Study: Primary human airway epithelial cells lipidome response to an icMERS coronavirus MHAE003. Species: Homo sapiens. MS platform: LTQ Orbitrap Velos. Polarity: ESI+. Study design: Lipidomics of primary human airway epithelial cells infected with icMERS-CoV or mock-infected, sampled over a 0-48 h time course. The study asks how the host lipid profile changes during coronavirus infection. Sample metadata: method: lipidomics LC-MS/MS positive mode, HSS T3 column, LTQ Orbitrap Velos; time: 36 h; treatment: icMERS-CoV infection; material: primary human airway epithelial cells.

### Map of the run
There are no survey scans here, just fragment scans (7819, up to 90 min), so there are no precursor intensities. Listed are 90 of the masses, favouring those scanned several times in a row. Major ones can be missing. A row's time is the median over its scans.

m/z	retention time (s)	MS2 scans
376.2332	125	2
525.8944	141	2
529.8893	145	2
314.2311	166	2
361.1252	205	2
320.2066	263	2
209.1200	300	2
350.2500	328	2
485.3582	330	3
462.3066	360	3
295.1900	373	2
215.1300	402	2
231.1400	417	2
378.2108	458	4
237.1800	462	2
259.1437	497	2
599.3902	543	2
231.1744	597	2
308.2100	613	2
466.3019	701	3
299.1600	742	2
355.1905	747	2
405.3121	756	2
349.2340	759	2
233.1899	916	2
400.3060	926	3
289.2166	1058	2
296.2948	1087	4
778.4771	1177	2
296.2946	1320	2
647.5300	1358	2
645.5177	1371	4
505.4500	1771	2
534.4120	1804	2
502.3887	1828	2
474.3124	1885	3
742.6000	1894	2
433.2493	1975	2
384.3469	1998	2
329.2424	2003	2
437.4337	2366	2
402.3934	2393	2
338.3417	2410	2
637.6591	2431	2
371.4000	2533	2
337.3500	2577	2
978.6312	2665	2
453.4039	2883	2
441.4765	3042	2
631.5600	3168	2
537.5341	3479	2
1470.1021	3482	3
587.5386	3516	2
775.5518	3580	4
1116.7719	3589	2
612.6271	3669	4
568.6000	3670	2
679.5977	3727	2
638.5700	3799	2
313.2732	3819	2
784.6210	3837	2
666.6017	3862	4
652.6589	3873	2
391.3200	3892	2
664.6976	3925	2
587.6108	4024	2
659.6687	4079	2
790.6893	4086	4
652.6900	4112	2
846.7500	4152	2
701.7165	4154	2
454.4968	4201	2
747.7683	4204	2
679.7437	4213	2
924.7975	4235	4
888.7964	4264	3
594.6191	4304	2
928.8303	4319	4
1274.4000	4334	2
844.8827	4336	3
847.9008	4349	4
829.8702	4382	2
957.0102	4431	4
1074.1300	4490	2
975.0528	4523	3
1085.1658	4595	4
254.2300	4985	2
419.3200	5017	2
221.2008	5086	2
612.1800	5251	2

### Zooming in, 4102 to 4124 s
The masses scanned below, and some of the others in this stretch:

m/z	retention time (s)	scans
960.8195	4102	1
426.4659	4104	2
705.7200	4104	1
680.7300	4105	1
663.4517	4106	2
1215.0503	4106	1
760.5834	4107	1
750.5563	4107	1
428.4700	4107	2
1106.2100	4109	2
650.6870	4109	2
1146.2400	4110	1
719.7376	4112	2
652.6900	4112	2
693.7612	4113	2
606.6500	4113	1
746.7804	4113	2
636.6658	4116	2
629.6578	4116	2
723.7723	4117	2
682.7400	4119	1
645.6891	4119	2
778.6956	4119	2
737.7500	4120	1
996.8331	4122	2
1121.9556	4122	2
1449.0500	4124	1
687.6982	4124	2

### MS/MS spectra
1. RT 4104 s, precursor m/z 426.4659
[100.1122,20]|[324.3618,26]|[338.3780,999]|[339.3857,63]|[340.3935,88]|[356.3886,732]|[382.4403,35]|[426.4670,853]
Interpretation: The ion is C28H60NO+. Confidence 0.98.
Peak assignments:
- 426.4670: C28H60NO+ precursor
- 356.3886: C23H50NO+ loss of C5H10
- 340.3935: C23H50N+ loss of C5H10O
- 338.3780: C23H48N+ loss of C5H12O

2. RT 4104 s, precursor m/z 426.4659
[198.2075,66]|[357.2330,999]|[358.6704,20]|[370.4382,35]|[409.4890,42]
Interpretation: Ion formula probably C28H60NO+. Much of the strong signal is not assigned to this ion.

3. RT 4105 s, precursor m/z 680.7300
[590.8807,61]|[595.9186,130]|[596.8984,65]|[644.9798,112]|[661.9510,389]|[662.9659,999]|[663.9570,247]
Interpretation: Reads as inorganic or metal-containing ion. Confidence 0.80.

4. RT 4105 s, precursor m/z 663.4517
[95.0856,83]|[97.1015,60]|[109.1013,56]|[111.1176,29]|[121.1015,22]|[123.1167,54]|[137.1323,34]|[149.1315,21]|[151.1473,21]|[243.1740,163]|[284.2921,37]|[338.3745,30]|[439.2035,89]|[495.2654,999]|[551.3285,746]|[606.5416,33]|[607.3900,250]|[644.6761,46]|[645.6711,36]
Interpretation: [M+H]+ of C42H63O4P, probably Tris(2,4-di-tert-butylphenyl)phosphate, CC(C)(C)c1ccc(OP(=O)(Oc2ccc(C(C)(C)C)cc2C(C)(C)C)Oc2ccc(C(C)(C)C)cc2C(C)(C)C)c(C(C)(C)C)c1. Confidence 0.77.
Peak assignments:
- 607.3900: C38H56O4P+ loss of C4H8
- 551.3285: C34H48O4P+
- 495.2654: C30H40O4P+
- 439.2035: C26H32O4P+
- 243.1740: C17H23O+
- 123.1167: C9H15+
- 109.1013: C8H13+
- 97.1015: C7H13+
- 95.0856: C7H11+
Ranked candidates for C42H63O4P [M+H]+:
- Tris(2,4-di-tert-butylphenyl)phosphate, CC(C)(C)c1ccc(OP(=O)(Oc2ccc(C(C)(C)C)cc2C(C)(C)C)Oc2ccc(C(C)(C)C)cc2C(C)(C)C)c(C(C)(C)C)c1 0.77
- tris(3,5-ditert-butylphenyl) phosphate, CC(C)(C)c1cc(OP(=O)(Oc2cc(C(C)(C)C)cc(C(C)(C)C)c2)Oc2cc(C(C)(C)C)cc(C(C)(C)C)c2)cc(C(C)(C)C)c1 0.04
- none of these 0.19

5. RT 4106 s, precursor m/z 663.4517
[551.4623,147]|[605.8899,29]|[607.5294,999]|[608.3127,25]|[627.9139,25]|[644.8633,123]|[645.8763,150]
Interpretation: The ion is C42H64O4P+. This scan alone may not settle the call.

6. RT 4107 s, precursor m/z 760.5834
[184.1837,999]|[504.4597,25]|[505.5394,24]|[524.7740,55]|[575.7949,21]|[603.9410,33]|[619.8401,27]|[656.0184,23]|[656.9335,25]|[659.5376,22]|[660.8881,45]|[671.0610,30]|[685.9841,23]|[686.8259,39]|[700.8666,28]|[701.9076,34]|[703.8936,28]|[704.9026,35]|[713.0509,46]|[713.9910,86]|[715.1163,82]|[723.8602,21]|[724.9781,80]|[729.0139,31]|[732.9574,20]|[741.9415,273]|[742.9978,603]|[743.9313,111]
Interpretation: The ion is C42H83NO8P+.

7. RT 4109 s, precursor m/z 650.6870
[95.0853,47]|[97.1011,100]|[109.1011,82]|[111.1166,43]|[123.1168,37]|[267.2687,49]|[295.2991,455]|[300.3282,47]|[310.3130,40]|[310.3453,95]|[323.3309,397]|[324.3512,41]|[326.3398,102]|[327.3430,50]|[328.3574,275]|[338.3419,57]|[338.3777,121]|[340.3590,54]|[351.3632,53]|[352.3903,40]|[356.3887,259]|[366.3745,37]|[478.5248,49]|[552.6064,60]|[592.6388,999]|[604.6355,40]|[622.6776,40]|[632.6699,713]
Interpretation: Fragments with one fitting formula: 109.1011 C8H13+, 97.1011 C7H13+.

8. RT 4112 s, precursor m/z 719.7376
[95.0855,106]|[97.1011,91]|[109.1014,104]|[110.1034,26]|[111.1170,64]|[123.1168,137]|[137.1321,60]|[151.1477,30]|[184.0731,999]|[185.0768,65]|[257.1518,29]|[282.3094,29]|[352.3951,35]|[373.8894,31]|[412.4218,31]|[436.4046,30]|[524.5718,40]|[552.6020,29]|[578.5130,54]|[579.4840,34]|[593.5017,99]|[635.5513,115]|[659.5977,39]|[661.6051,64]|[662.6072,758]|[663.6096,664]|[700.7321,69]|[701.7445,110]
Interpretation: Fragments with one fitting formula: 137.1321 C10H17+, 123.1168 C9H15+, 111.1170 C8H15+, 109.1014 C8H13+, 97.1011 C7H13+, 95.0855 C7H11+.

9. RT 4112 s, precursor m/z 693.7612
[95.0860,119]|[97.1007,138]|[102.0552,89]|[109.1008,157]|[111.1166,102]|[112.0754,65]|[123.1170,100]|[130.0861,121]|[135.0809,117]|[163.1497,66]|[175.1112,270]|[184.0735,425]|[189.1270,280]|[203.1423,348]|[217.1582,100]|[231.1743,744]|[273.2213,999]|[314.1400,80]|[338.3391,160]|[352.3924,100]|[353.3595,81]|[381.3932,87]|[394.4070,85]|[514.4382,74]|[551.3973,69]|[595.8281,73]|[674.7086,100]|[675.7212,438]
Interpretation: Fragments with one fitting formula: 123.1170 C9H15+, 111.1166 C8H15+, 109.1008 C8H13+, 102.0552 C4H8NO2+, 97.1007 C7H13+, 95.0860 C7H11+.

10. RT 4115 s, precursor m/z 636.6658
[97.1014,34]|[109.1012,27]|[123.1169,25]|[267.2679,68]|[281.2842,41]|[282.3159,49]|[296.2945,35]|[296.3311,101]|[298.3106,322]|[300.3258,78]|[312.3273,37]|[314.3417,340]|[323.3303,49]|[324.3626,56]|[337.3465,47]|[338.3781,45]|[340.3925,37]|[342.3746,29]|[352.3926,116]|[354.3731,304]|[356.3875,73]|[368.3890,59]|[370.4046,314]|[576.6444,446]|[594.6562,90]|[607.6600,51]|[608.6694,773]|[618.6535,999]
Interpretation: Likely formula C42H85NO2 ([M+H]+, ion C42H86NO2+). Confidence 0.94.
Peak assignments:
- 618.6535: C42H84NO+ loss of H2O
- 608.6694: C41H86NO+ loss of CO
- 594.6562: C40H84NO+ loss of C2H2O
- 576.6444: C40H82N+ loss of C2H4O2
- 370.4046: C24H52NO+
- 368.3890: C24H50NO+
- 356.3875: C23H50NO+
- 354.3731: C23H48NO+
- 352.3926: C24H50N+
- 338.3781: C23H48N+
- 337.3465: C23H45O+
- 324.3626: C22H46N+
- 323.3303: C22H43O+
- 314.3417: C20H44NO+
- 300.3258: C19H42NO+
- 298.3106: C19H40NO+
- 296.3311: C20H42N+
- 282.3159: C19H40N+
- 281.2842: C19H37O+
- 267.2679: C18H35O+

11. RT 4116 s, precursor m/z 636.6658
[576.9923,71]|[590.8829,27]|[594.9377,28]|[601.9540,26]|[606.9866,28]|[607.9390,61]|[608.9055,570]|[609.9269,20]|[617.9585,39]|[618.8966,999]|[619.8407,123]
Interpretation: The ion is C42H86NO2+. This scan alone may not settle the call.

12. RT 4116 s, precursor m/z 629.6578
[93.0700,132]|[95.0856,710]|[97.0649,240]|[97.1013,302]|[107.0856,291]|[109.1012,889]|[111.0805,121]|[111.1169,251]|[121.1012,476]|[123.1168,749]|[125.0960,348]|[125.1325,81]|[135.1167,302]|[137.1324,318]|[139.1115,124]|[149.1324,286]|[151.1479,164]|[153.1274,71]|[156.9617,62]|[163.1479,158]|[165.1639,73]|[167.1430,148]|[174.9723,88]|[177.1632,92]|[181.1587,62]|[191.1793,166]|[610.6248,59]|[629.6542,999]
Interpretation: Ion formula probably C44H85O+. Confidence 0.77.
Peak assignments:
- 629.6542: C44H85O+ precursor
- 191.1793: C14H23+
- 181.1587: C12H21O+
- 177.1632: C13H21+
- 167.1430: C11H19O+
- 165.1639: C12H21+
- 163.1479: C12H19+
- 153.1274: C10H17O+
- 151.1479: C11H19+
- 149.1324: C11H17+
- 139.1115: C9H15O+
- 137.1324: C10H17+
- 135.1167: C10H15+
- 125.1325: C9H17+
- 125.0960: C8H13O+
- 123.1168: C9H15+
- 121.1012: C9H13+
- 111.1169: C8H15+
- 111.0805: C7H11O+
- 109.1012: C8H13+
- 107.0856: C8H11+
- 97.1013: C7H13+
- 97.0649: C6H9O+
- 95.0856: C7H11+
- 93.0700: C7H9+

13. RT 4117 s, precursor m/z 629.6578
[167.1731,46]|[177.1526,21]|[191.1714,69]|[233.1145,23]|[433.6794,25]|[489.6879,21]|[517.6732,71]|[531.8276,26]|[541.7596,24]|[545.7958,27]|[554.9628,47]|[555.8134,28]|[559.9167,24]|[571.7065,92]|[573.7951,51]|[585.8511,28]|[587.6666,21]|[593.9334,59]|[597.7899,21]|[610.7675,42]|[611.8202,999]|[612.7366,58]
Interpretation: Ion formula probably C44H85O+. This scan alone may not settle the call.

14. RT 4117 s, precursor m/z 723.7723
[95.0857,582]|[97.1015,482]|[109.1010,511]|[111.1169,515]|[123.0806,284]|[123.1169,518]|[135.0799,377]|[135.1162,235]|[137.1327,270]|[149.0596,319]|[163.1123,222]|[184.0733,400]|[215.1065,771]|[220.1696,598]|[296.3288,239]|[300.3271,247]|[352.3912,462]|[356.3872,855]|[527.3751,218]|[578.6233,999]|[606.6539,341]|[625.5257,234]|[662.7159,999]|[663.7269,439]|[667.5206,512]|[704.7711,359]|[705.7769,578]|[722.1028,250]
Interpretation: Fragments with one fitting formula: 163.1123 C11H15O+, 137.1327 C10H17+, 123.1169 C9H15+, 111.1169 C8H15+, 109.1010 C8H13+, 97.1015 C7H13+, 95.0857 C7H11+.

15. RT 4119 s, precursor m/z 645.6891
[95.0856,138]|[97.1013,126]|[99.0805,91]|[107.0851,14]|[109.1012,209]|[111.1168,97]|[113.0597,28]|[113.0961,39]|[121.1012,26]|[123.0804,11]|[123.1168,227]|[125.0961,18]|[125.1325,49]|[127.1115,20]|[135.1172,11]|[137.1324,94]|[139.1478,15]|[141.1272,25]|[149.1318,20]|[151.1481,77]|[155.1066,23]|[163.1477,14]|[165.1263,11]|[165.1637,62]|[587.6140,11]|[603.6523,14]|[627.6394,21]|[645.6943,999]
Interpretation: Ion formula probably C45H89O+. Confidence 0.56.
Peak assignments:
- 645.6943: C45H89O+ precursor
- 587.6140: C41H79O+ loss of C4H10
- 165.1637: C12H21+
- 163.1477: C12H19+
- 151.1481: C11H19+
- 149.1318: C11H17+
- 141.1272: C9H17O+
- 139.1478: C10H19+
- 137.1324: C10H17+
- 135.1172: C10H15+
- 127.1115: C8H15O+
- 125.1325: C9H17+
- 125.0961: C8H13O+
- 123.1168: C9H15+
- 121.1012: C9H13+
- 113.0961: C7H13O+
- 111.1168: C8H15+
- 109.1012: C8H13+
- 107.0851: C8H11+
- 99.0805: C6H11O+
- 97.1013: C7H13+
- 95.0856: C7H11+

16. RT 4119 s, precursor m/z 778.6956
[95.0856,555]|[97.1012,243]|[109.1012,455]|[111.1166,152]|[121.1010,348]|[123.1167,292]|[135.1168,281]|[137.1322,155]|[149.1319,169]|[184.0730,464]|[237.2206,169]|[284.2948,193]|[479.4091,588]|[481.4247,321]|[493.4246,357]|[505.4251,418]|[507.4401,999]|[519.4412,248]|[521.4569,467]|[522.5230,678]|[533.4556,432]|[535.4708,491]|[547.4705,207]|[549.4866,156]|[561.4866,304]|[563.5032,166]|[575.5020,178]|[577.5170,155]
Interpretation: Precursor ion composition C48H92NO6+; no structure assigned.
Peak assignments:
- 577.5170: C37H69O4+
- 575.5020: C37H67O4+
- 563.5032: C36H67O4+
- 561.4866: C36H65O4+
- 549.4866: C35H65O4+
- 547.4705: C35H63O4+
- 535.4708: C34H63O4+
- 533.4556: C34H61O4+
- 522.5230: C34H68NO2+
- 521.4569: C33H61O4+
- 519.4412: C33H59O4+
- 507.4401: C32H59O4+
- 505.4251: C32H57O4+
- 493.4246: C31H57O4+
- 481.4247: C30H57O4+
- 479.4091: C30H55O4+
- 284.2948: C18H38NO+
- 237.2206: C16H29O+
- 149.1319: C11H17+
- 137.1322: C10H17+
- 135.1168: C10H15+
- 123.1167: C9H15+
- 121.1010: C9H13+
- 111.1166: C8H15+
- 109.1012: C8H13+
- 97.1012: C7H13+
- 95.0856: C7H11+

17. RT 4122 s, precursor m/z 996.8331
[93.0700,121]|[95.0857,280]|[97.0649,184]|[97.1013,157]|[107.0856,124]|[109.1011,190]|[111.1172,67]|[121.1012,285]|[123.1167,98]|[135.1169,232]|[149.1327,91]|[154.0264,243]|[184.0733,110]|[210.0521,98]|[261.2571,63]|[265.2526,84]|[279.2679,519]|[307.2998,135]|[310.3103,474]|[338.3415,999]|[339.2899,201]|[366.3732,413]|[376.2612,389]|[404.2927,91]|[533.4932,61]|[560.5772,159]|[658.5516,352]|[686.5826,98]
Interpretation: Likely formula C59H114NO8P ([M+H]+, ion C59H115NO8P+). Confidence 0.78.
Peak assignments:
- 686.5826: C40H81NO5P+
- 658.5516: C38H77NO5P+
- 560.5772: C38H74NO+
- 366.3732: C24H48NO+
- 339.2899: C21H39O3+
- 338.3415: C22H44NO+
- 310.3103: C20H40NO+
- 307.2998: C21H39O+
- 279.2679: C19H35O+
- 265.2526: C18H33O+
- 261.2571: C19H33+
- 210.0521: C6H13NO5P+
- 184.0733: C5H15NO4P+
- 154.0264: C3H9NO4P+
- 149.1327: C11H17+
- 135.1169: C10H15+
- 123.1167: C9H15+
- 121.1012: C9H13+
- 111.1172: C8H15+
- 109.1011: C8H13+
- 107.0856: C8H11+
- 97.1013: C7H13+
- 97.0649: C6H9O+
- 95.0857: C7H11+
- 93.0700: C7H9+
Ranked candidates for C59H114NO8P [M+H]+:
- CCCCCCCCC=CCCCCCCCC(=O)OC(COC=CCCCCCCCCCCCCCCCC)COP(=O)(O)OCCNC(=O)CCCCCCCCCCCCCCCCC 0.21
- none of these 0.79

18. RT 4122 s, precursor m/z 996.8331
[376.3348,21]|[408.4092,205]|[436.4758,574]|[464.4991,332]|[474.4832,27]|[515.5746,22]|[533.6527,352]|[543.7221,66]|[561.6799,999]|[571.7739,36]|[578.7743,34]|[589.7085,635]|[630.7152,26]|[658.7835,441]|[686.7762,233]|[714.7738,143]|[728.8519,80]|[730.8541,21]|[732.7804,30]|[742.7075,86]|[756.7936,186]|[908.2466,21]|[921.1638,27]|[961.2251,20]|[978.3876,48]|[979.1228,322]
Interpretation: Ion formula probably C59H115NO8P+. This scan alone may not settle the call.

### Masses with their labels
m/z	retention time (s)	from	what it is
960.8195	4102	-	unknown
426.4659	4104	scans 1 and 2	C28H60NO+
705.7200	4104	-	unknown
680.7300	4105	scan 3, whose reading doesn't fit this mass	unknown
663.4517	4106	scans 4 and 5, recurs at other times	likely Tris(2,4-di-tert-butylphenyl)phosphate, C42H63O4P [M+H]+, usually a lab contaminant (perhaps background, or a peak's tail)
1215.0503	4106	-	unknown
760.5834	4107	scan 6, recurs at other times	probably C42H83NO8P+ (perhaps background, or a peak's tail)
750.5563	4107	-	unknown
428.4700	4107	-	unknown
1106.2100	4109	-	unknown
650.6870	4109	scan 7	unknown
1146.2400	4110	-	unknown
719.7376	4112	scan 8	unknown
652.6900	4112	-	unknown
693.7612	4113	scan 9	unknown
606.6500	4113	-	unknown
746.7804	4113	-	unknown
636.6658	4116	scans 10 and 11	probably C42H85NO2 [M+H]+
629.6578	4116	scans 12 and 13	tentatively C44H85O+
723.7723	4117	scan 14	unknown
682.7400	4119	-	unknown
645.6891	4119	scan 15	tentatively C45H89O+
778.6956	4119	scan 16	C48H92NO6+
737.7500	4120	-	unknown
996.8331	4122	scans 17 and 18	probably C59H114NO8P [M+H]+
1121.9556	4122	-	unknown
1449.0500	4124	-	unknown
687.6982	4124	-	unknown